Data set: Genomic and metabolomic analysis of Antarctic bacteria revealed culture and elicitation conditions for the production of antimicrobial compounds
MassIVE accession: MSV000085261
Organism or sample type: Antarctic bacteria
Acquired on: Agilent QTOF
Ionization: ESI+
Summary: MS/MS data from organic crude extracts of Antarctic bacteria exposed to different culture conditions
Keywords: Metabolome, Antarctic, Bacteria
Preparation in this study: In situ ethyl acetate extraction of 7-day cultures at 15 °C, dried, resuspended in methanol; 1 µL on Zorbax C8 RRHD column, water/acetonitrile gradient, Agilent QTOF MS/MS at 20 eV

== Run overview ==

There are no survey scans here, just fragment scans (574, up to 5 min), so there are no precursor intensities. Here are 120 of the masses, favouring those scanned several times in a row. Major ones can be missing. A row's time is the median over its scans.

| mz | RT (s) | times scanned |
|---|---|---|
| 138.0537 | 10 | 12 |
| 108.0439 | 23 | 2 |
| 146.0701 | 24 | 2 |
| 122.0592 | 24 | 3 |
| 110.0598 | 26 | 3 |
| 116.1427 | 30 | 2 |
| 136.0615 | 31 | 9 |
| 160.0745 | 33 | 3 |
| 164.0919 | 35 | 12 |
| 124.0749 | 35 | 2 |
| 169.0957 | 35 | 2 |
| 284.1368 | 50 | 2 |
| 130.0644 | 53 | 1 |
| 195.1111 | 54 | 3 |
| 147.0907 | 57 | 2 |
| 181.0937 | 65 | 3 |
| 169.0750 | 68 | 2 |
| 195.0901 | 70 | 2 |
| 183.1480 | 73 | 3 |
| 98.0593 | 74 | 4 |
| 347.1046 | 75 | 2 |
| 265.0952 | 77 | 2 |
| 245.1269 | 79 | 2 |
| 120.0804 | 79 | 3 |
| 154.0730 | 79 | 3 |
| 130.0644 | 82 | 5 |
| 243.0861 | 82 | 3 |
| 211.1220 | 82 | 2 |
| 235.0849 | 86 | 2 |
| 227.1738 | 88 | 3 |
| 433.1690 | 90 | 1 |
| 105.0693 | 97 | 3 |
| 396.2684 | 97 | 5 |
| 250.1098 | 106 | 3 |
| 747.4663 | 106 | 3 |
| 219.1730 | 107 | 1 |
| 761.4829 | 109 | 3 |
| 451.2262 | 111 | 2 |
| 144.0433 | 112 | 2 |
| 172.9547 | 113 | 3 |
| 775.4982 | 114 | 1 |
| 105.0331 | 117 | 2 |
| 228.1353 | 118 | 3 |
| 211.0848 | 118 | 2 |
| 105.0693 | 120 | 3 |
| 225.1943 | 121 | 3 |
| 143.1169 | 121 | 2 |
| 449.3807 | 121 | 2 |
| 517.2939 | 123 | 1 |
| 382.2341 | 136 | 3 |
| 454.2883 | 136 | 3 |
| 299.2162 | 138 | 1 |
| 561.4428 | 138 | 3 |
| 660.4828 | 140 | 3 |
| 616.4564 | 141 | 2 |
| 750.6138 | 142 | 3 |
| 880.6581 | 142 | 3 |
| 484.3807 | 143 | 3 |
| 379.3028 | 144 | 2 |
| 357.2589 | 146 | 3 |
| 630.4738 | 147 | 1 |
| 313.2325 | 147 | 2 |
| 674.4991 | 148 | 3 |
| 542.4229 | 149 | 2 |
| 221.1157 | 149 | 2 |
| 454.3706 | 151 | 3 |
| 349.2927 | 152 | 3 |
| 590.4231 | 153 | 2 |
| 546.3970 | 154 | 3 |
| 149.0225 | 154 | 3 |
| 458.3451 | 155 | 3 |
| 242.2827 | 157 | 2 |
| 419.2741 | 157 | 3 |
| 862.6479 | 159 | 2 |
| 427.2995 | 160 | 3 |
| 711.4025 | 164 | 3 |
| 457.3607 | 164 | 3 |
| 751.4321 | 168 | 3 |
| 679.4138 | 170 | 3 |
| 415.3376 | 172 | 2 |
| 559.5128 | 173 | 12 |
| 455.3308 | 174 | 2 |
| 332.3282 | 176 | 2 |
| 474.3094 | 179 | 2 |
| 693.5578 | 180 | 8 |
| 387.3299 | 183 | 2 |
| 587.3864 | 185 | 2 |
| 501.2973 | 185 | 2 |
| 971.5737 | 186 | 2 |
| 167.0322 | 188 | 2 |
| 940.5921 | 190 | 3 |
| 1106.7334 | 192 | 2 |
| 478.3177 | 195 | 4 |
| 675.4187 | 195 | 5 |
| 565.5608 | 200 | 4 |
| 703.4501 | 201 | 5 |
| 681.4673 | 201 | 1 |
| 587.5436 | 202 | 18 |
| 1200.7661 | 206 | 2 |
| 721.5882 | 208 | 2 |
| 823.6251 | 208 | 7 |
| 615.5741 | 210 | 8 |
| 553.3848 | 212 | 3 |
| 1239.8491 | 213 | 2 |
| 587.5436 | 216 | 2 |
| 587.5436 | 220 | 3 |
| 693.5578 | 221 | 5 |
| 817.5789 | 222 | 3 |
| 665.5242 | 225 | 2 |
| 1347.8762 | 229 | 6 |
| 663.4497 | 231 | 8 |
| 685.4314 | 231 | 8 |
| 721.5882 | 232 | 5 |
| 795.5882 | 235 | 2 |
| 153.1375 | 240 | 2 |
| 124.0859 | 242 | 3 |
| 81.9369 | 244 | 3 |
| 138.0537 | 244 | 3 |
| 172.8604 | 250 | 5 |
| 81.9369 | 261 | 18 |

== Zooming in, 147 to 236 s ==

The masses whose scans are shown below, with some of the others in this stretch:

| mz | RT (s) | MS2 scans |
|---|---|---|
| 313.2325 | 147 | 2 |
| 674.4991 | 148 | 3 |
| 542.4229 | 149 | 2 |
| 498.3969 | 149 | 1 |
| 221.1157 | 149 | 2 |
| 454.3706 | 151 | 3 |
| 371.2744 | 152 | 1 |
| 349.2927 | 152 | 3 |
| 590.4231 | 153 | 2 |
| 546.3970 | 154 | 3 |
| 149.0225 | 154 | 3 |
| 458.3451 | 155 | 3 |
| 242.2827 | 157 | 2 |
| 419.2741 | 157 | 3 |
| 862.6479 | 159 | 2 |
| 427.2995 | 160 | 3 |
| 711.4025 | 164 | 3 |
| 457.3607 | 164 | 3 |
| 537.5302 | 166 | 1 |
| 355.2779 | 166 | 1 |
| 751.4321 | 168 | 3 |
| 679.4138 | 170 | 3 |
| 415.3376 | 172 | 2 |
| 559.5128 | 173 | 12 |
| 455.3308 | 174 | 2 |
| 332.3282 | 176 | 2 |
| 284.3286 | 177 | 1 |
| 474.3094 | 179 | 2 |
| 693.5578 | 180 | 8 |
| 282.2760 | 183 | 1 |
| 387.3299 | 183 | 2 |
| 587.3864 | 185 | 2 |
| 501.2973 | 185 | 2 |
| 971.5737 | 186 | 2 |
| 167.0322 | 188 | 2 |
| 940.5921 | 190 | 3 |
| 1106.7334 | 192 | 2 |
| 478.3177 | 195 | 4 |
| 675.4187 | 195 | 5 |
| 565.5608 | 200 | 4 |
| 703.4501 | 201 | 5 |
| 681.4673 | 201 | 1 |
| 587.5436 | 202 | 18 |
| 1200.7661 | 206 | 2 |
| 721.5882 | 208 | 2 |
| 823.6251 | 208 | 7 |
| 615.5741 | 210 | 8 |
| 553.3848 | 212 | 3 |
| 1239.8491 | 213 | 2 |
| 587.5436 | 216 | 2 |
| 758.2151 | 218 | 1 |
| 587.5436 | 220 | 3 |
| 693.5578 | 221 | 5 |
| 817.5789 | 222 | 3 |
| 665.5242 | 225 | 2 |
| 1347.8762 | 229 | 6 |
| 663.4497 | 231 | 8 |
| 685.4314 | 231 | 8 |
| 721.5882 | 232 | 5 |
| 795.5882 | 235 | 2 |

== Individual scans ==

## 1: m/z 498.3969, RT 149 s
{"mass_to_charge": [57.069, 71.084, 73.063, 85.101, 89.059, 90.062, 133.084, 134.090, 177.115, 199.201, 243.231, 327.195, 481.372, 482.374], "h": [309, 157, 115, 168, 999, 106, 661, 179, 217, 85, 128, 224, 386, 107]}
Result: Ion formula C25H56NO8+; adduct and structure open. (p = 0.99). Likely class: Organooxygen compounds.
Peak formulas, by exact mass:
481.372: C25H53O8+
243.231: C15H31O2+
133.084: C6H13O3+
89.059: C4H9O2+
85.101: C6H13+
57.069: C4H9+

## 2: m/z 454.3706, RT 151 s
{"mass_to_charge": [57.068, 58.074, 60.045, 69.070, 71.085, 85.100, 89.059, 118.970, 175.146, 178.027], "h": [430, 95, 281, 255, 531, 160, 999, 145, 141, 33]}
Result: Ion formula C23H52NO7+; adduct and structure open. (p = 0.97). Likely class: Organooxygen compounds.
Peak formulas, by exact mass:
89.059: C4H9O2+
85.100: C6H13+
71.085: C5H11+
69.070: C5H9+
57.068: C4H9+

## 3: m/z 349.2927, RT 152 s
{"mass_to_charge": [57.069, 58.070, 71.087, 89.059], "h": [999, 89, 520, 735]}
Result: C19H41O5+; most likely C19H40O5 as [M+H]+. No structure assigned. (p = 0.93). Likely class: Organooxygen compounds.
Peak formulas, by exact mass:
71.087: C5H11+
57.069: C4H9+
Candidates for C19H40O5 [M+H]+, with the chance of each:
2-[2-[2-(2-undecoxyethoxy)ethoxy]ethoxy]ethanol, CCCCCCCCCCCOCCOCCOCCOCCO 0.48
2-[2-[2-[2-(8-methyldecoxy)ethoxy]ethoxy]ethoxy]ethanol, CCC(C)CCCCCCCOCCOCCOCCOCCO 0.12
2-[2-[2-[2-(3-methyldecoxy)ethoxy]ethoxy]ethoxy]ethanol, CCCCCCCC(C)CCOCCOCCOCCOCCO 0.06
2-[2-[2-[2-(4-methyldecoxy)ethoxy]ethoxy]ethoxy]ethanol, CCCCCCC(C)CCCOCCOCCOCCOCCO 0.05
other 0.29

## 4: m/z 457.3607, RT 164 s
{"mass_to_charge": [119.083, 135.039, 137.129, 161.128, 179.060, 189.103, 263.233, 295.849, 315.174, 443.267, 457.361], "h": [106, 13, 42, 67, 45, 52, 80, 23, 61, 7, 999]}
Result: Ranked ion formulas (unconfirmed): C25H49N2O5+, score 0.62. Top candidate: [M+H]+ of C25H48N2O5. Assuming C25H49N2O5+: assigned product ions: 263.233 C13H31N2O3+, 189.103 C11H13N2O+, 161.128 C7H17N2O2+, 135.039 C3H7N2O4+, 119.083 C4H11N2O2+.

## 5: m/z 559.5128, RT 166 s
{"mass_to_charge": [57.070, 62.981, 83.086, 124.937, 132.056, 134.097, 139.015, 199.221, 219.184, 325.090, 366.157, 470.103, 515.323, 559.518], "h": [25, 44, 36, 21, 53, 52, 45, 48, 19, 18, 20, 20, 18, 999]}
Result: Ion formula C34H68N2NaO2+; adduct and structure open. This ion alone may not settle the call.

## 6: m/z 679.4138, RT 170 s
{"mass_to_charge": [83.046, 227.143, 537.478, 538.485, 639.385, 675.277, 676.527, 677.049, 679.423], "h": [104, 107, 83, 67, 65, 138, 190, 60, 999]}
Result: Ion formula probably C39H60NaO8+. This ion alone may not settle the call.

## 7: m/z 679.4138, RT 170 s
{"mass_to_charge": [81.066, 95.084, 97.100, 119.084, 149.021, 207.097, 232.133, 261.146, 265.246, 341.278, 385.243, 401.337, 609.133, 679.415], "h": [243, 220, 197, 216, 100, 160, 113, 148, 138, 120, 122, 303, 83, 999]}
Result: Tentatively CC(C)(C)c1cc(CCC(=O)OCC(CO)(CO)COC(=O)CCc2cc(C(C)(C)C)c(O)c(C(C)(C)C)c2)cc(C(C)(C)C)c1O (C39H60O8, [M+Na]+). This ion alone may not settle the call. (p = 0.69).
Peak formulas, by exact mass:
679.415: C39H60NaO8+ (precursor)
341.278: C22H38NaO+
207.097: C10H16NaO3+
97.100: C7H13+

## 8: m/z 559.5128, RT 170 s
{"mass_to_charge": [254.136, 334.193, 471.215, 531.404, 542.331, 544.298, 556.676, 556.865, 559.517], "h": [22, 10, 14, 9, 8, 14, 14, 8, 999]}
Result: Ion formula probably C34H68N2NaO2+. This ion alone may not settle the call.

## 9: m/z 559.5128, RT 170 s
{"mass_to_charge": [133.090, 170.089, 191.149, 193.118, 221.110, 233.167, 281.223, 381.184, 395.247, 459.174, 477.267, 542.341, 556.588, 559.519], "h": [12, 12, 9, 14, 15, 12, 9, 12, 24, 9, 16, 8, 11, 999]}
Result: Ion formula probably C34H68N2NaO2+. This ion alone may not settle the call.

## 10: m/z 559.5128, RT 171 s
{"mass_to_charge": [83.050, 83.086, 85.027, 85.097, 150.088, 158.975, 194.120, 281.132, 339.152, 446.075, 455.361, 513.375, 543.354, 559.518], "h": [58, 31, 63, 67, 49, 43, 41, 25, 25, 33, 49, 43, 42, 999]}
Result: Ion formula probably C34H68N2NaO2+. This ion alone may not settle the call.

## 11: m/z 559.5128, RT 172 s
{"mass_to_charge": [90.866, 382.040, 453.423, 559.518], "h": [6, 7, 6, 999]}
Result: Ion formula C34H68N2NaO2+; adduct and structure open. This ion alone may not settle the call.

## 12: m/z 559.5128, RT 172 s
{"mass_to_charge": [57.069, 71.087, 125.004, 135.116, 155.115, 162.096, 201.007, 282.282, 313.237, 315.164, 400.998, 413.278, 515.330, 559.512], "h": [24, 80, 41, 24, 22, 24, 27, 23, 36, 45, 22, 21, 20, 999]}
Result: Ion formula C34H68N2NaO2+; adduct and structure open. This ion alone may not settle the call.

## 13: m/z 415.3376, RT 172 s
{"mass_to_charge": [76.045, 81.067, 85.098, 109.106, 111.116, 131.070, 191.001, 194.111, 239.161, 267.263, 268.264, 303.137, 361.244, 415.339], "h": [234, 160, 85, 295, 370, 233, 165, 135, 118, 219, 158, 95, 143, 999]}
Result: Ion formula C24H47O5+; adduct and structure open. A better scan would help confirm this.

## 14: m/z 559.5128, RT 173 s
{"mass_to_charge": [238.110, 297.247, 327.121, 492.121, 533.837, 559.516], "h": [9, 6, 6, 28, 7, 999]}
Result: Ion formula C34H68N2NaO2+; adduct and structure open. This ion alone may not settle the call.

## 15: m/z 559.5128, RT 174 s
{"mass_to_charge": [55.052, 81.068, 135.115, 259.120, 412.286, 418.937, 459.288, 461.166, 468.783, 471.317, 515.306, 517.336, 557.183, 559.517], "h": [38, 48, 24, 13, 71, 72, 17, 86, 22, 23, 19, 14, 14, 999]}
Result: Ion formula probably C34H68N2NaO2+. This ion alone may not settle the call.

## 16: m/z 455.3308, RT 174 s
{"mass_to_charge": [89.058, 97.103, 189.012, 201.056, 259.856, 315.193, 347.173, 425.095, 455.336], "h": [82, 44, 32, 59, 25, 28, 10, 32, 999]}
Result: Ion formula probably C24H48NaO6+. A better scan would help confirm this.

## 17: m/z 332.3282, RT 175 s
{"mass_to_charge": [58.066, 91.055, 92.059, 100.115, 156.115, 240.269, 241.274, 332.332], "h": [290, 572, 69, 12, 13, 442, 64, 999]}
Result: [M]+ of C23H42N: Benzyl-dimethyl-tetradecylammonium, CCCCCCCCCCCCCC[N+](C)(C)Cc1ccccc1, or an isomer much like it. (p = 0.97). Likely class: Benzene and substituted derivatives.
Peak formulas, by exact mass:
332.332: C23H42N+ (precursor)
240.269: C16H34N+
91.055: C7H7+
58.066: C3H8N+

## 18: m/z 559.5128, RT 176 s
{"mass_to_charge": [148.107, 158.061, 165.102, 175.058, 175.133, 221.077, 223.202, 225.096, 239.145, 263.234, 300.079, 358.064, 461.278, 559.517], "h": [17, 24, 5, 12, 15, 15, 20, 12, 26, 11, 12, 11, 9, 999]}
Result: Ion formula C34H68N2NaO2+; adduct and structure open. This ion alone may not settle the call.

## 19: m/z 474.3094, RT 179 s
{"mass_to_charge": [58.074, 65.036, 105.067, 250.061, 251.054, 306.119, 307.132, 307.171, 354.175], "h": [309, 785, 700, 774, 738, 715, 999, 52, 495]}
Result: Ion formula probably C28H45NO3P+. A better scan would help confirm this. Some main peaks are unassigned, so the spectrum may be mixed.

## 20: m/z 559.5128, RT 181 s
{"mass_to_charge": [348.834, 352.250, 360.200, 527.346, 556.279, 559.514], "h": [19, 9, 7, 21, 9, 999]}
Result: Ion formula probably C34H68N2NaO2+. This ion alone may not settle the call.

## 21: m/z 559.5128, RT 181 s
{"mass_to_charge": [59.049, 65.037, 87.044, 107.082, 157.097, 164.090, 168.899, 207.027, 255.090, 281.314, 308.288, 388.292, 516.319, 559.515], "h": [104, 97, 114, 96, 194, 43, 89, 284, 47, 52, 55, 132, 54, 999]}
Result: By mass alone: 87.044 C4H7O2+, 59.049 C3H7O+.

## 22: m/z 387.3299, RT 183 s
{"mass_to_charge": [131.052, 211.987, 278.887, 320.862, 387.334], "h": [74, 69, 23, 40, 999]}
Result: Ion formula C23H44N2NaO+; adduct and structure open. This ion alone may not settle the call.

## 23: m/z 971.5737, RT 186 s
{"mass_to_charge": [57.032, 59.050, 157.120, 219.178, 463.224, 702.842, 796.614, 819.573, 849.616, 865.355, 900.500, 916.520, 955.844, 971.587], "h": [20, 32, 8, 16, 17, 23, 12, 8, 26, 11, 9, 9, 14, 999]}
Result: By mass alone: 59.050 C3H7O+, 57.032 C3H5O+.

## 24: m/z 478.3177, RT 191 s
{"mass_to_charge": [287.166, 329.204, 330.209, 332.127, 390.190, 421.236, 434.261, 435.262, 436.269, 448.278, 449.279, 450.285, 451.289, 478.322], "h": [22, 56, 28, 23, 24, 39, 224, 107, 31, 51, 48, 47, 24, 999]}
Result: C33H40N3+; most likely C33H39N3 as [M+H]+. No structure assigned. (p = 0.83). Likely class: Benzene and substituted derivatives.
Peak formulas, by exact mass:
478.322: C33H40N3+ (precursor)
450.285: C31H36N3+
436.269: C30H34N3+
434.261: C30H32N3+
Candidates, with the chance of each:
CCN=C1C=CC(=C(c2ccc(N(CC)CC)cc2)c2ccc(N(CC)CC)cc2)c2ccccc21 as [M+H]+ 0.53
cascade blue, CCNc1cc(C(=C2C=CC(=[N+](CC)CC)C=C2)c2ccc(N(CC)CC)cc2)cc2ccccc12 as [M]+ 0.08
CCN=C1C=C(c2ccc(N(CC)CC)cc2)C(=Cc2ccc(N(CC)CC)cc2)c2ccccc21 as [M+H]+ 0.06
other 0.33

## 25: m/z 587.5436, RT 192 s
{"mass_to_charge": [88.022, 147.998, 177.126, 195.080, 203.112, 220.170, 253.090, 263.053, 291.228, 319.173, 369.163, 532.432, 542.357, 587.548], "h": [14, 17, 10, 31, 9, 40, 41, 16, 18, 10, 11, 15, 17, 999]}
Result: Ion formula C36H72N2NaO2+; adduct and structure open. This ion alone may not settle the call.

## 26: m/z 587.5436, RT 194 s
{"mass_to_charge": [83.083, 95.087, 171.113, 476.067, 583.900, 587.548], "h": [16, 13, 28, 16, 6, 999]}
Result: C36H72N2NaO2+; most likely C36H72N2O2 as [M+Na]+. No structure assigned. This ion alone may not settle the call. (p = 0.71).
Peak formulas, by exact mass:
587.548: C36H72N2NaO2+ (precursor)
95.087: C7H11+

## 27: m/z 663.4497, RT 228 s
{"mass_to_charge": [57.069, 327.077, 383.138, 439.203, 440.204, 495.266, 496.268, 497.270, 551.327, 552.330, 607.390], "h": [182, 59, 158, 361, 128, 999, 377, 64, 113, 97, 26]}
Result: C42H63O4P, [M+H]+: Tris(2,4-di-tert-butylphenyl)phosphate or an isomer (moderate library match). CC(C)(C)c1ccc(OP(=O)(Oc2ccc(C(C)(C)C)cc2C(C)(C)C)Oc2ccc(C(C)(C)C)cc2C(C)(C)C)c(C(C)(C)C)c1.
Peak formulas, by exact mass:
607.390: C38H56O4P+
551.327: C34H48O4P+
495.266: C30H40O4P+
439.203: C26H32O4P+
383.138: C22H24O4P+

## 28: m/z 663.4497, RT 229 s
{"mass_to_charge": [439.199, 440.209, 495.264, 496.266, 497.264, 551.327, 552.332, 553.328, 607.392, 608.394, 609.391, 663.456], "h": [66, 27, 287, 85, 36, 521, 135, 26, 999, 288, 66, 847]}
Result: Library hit: Tris(2,4-di-tert-butylphenyl)phosphate; C42H63O4P; [M+H]+; CC(C)(C)c1ccc(OP(=O)(Oc2ccc(C(C)(C)C)cc2C(C)(C)C)Oc2ccc(C(C)(C)C)cc2C(C)(C)C)c(C(C)(C)C)c1. Compound class: Organic phosphoric acids and derivatives.
Peak formulas, by exact mass:
663.456: C42H64O4P+ (precursor)
607.392: C38H56O4P+
551.327: C34H48O4P+
495.264: C30H40O4P+
439.199: C26H32O4P+

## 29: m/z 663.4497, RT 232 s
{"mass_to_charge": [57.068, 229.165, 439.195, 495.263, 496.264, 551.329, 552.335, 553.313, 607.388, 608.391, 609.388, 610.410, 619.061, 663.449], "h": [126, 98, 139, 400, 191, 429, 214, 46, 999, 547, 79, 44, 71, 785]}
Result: C42H63O4P, [M+H]+: Tris(2,4-di-tert-butylphenyl)phosphate or an isomer (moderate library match). c1cc(OP(=O)(Oc2ccc(C(C)(C)C)cc2C(C)(C)C)Oc2ccc(C(C)(C)C)cc2C(C)(C)C)c(C(C)(C)C)cc1C(C)(C)C. (Organic acids and derivatives / Organic phosphoric acids and derivatives).
Peak formulas, by exact mass:
663.449: C42H64O4P+ (precursor)
607.388: C38H56O4P+
551.329: C34H48O4P+
495.263: C30H40O4P+

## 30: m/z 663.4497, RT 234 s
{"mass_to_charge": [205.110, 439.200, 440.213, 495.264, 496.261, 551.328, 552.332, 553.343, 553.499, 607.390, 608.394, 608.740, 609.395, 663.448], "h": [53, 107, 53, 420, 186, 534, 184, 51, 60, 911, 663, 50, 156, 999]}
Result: Level 3: C42H63O4P | [M+H]+ | Tris(2,4-di-tert-butylphenyl)phosphate or isomer | CC(C)(C)c1ccc(OP(=O)(Oc2ccc(C(C)(C)C)cc2C(C)(C)C)Oc2ccc(C(C)(C)C)cc2C(C)(C)C)c(C(C)(C)C)c1. Compound class: Organic acids and derivatives / Organic phosphoric acids and derivatives.
Peak formulas, by exact mass:
663.448: C42H64O4P+ (precursor)
607.390: C38H56O4P+
551.328: C34H48O4P+
495.264: C30H40O4P+
439.200: C26H32O4P+

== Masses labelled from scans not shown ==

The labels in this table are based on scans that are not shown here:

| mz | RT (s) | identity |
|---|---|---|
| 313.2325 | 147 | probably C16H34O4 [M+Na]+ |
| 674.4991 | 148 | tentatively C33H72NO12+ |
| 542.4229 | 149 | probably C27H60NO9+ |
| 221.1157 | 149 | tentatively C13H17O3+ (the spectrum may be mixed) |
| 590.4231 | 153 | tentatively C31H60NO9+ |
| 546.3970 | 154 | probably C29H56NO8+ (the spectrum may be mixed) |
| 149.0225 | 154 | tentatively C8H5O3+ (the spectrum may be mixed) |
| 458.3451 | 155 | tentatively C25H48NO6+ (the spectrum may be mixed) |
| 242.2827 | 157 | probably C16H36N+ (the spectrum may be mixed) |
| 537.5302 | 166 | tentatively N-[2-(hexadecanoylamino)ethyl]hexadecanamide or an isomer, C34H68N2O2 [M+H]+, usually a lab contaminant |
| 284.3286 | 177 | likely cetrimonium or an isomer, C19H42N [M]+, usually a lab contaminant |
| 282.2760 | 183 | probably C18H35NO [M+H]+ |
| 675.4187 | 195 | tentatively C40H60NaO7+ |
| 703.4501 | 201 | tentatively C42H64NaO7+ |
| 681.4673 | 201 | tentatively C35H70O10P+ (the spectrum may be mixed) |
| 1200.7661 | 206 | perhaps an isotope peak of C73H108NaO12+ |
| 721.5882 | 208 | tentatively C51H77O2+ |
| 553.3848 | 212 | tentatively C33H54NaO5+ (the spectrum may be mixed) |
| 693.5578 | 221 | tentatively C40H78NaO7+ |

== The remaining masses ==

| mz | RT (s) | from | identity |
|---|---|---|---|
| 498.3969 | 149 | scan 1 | C25H56NO8+ |
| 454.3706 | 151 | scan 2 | C23H52NO7+ |
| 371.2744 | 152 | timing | probably [M+Na]+ of the molecule that gives 349.2927 (C19H40O5) |
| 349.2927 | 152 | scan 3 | probably C19H40O5 [M+H]+ |
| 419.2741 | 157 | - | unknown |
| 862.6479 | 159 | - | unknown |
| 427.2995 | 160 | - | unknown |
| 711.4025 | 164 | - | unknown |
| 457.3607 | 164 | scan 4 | unknown |
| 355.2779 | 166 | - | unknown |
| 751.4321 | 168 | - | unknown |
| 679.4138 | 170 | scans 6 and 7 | tentatively CC(C)(C)c1cc(CCC(=O)OCC(CO)(CO)COC(=O)CCc2cc(C(C)(C)C)c(O)c(C(C)(C)C)c2)cc(C(C)(C)C)c1O, C39H60O8 [M+Na]+, usually a lab contaminant |
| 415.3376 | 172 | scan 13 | probably C24H47O5+ |
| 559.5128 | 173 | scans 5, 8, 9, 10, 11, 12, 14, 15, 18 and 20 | probably C34H68N2NaO2+ |
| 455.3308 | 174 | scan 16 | tentatively C24H48NaO6+ |
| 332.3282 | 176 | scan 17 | Benzyl-dimethyl-tetradecylammonium or an isomer, C23H42N [M]+, usually a lab contaminant |
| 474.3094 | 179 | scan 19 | tentatively C28H45NO3P+ (the spectrum may be mixed) |
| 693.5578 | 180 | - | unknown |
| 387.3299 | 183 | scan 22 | probably C23H44N2NaO+ |
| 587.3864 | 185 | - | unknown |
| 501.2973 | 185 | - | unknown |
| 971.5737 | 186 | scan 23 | unknown |
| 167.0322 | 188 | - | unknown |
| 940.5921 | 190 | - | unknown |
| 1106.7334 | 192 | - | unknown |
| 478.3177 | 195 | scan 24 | probably C33H39N3 [M+H]+ |
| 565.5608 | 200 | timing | probably [M+H]+ of the molecule that gives 587.5436 (C36H72N2O2) |
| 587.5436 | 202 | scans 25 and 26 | probably C36H72N2O2 [M+Na]+ |
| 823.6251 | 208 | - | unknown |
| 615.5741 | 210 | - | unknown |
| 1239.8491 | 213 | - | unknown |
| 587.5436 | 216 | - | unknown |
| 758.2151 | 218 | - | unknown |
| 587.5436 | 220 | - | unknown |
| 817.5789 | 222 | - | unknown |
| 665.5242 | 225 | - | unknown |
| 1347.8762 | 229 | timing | probably [2M+Na]+ of the molecule that gives 663.4497 (putatively Tris(2,4-di-tert-butylphenyl)phosphate), usually a lab contaminant |
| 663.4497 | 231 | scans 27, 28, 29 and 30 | putatively Tris(2,4-di-tert-butylphenyl)phosphate, C42H63O4P [M+H]+, usually a lab contaminant |
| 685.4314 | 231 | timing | probably [M+Na]+ of the molecule that gives 663.4497 (putatively Tris(2,4-di-tert-butylphenyl)phosphate), usually a lab contaminant |
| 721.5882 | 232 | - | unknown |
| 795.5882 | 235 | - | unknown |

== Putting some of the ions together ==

- At 152 s, 2 masses probably come from one molecule, C19H40O5: 349.2927 [M+H]+ and 371.2744 [M+Na]+.
- At 202 s, 2 masses probably come from one molecule, C36H72N2O2: 587.5436 [M+Na]+ and 565.5608 [M+H]+.
- At 231 s, 3 masses probably come from one molecule, putatively Tris(2,4-di-tert-butylphenyl)phosphate (C42H63O4P), usually a lab contaminant: 663.4497 [M+H]+, 685.4314 [M+Na]+ and 1347.8762 [2M+Na]+.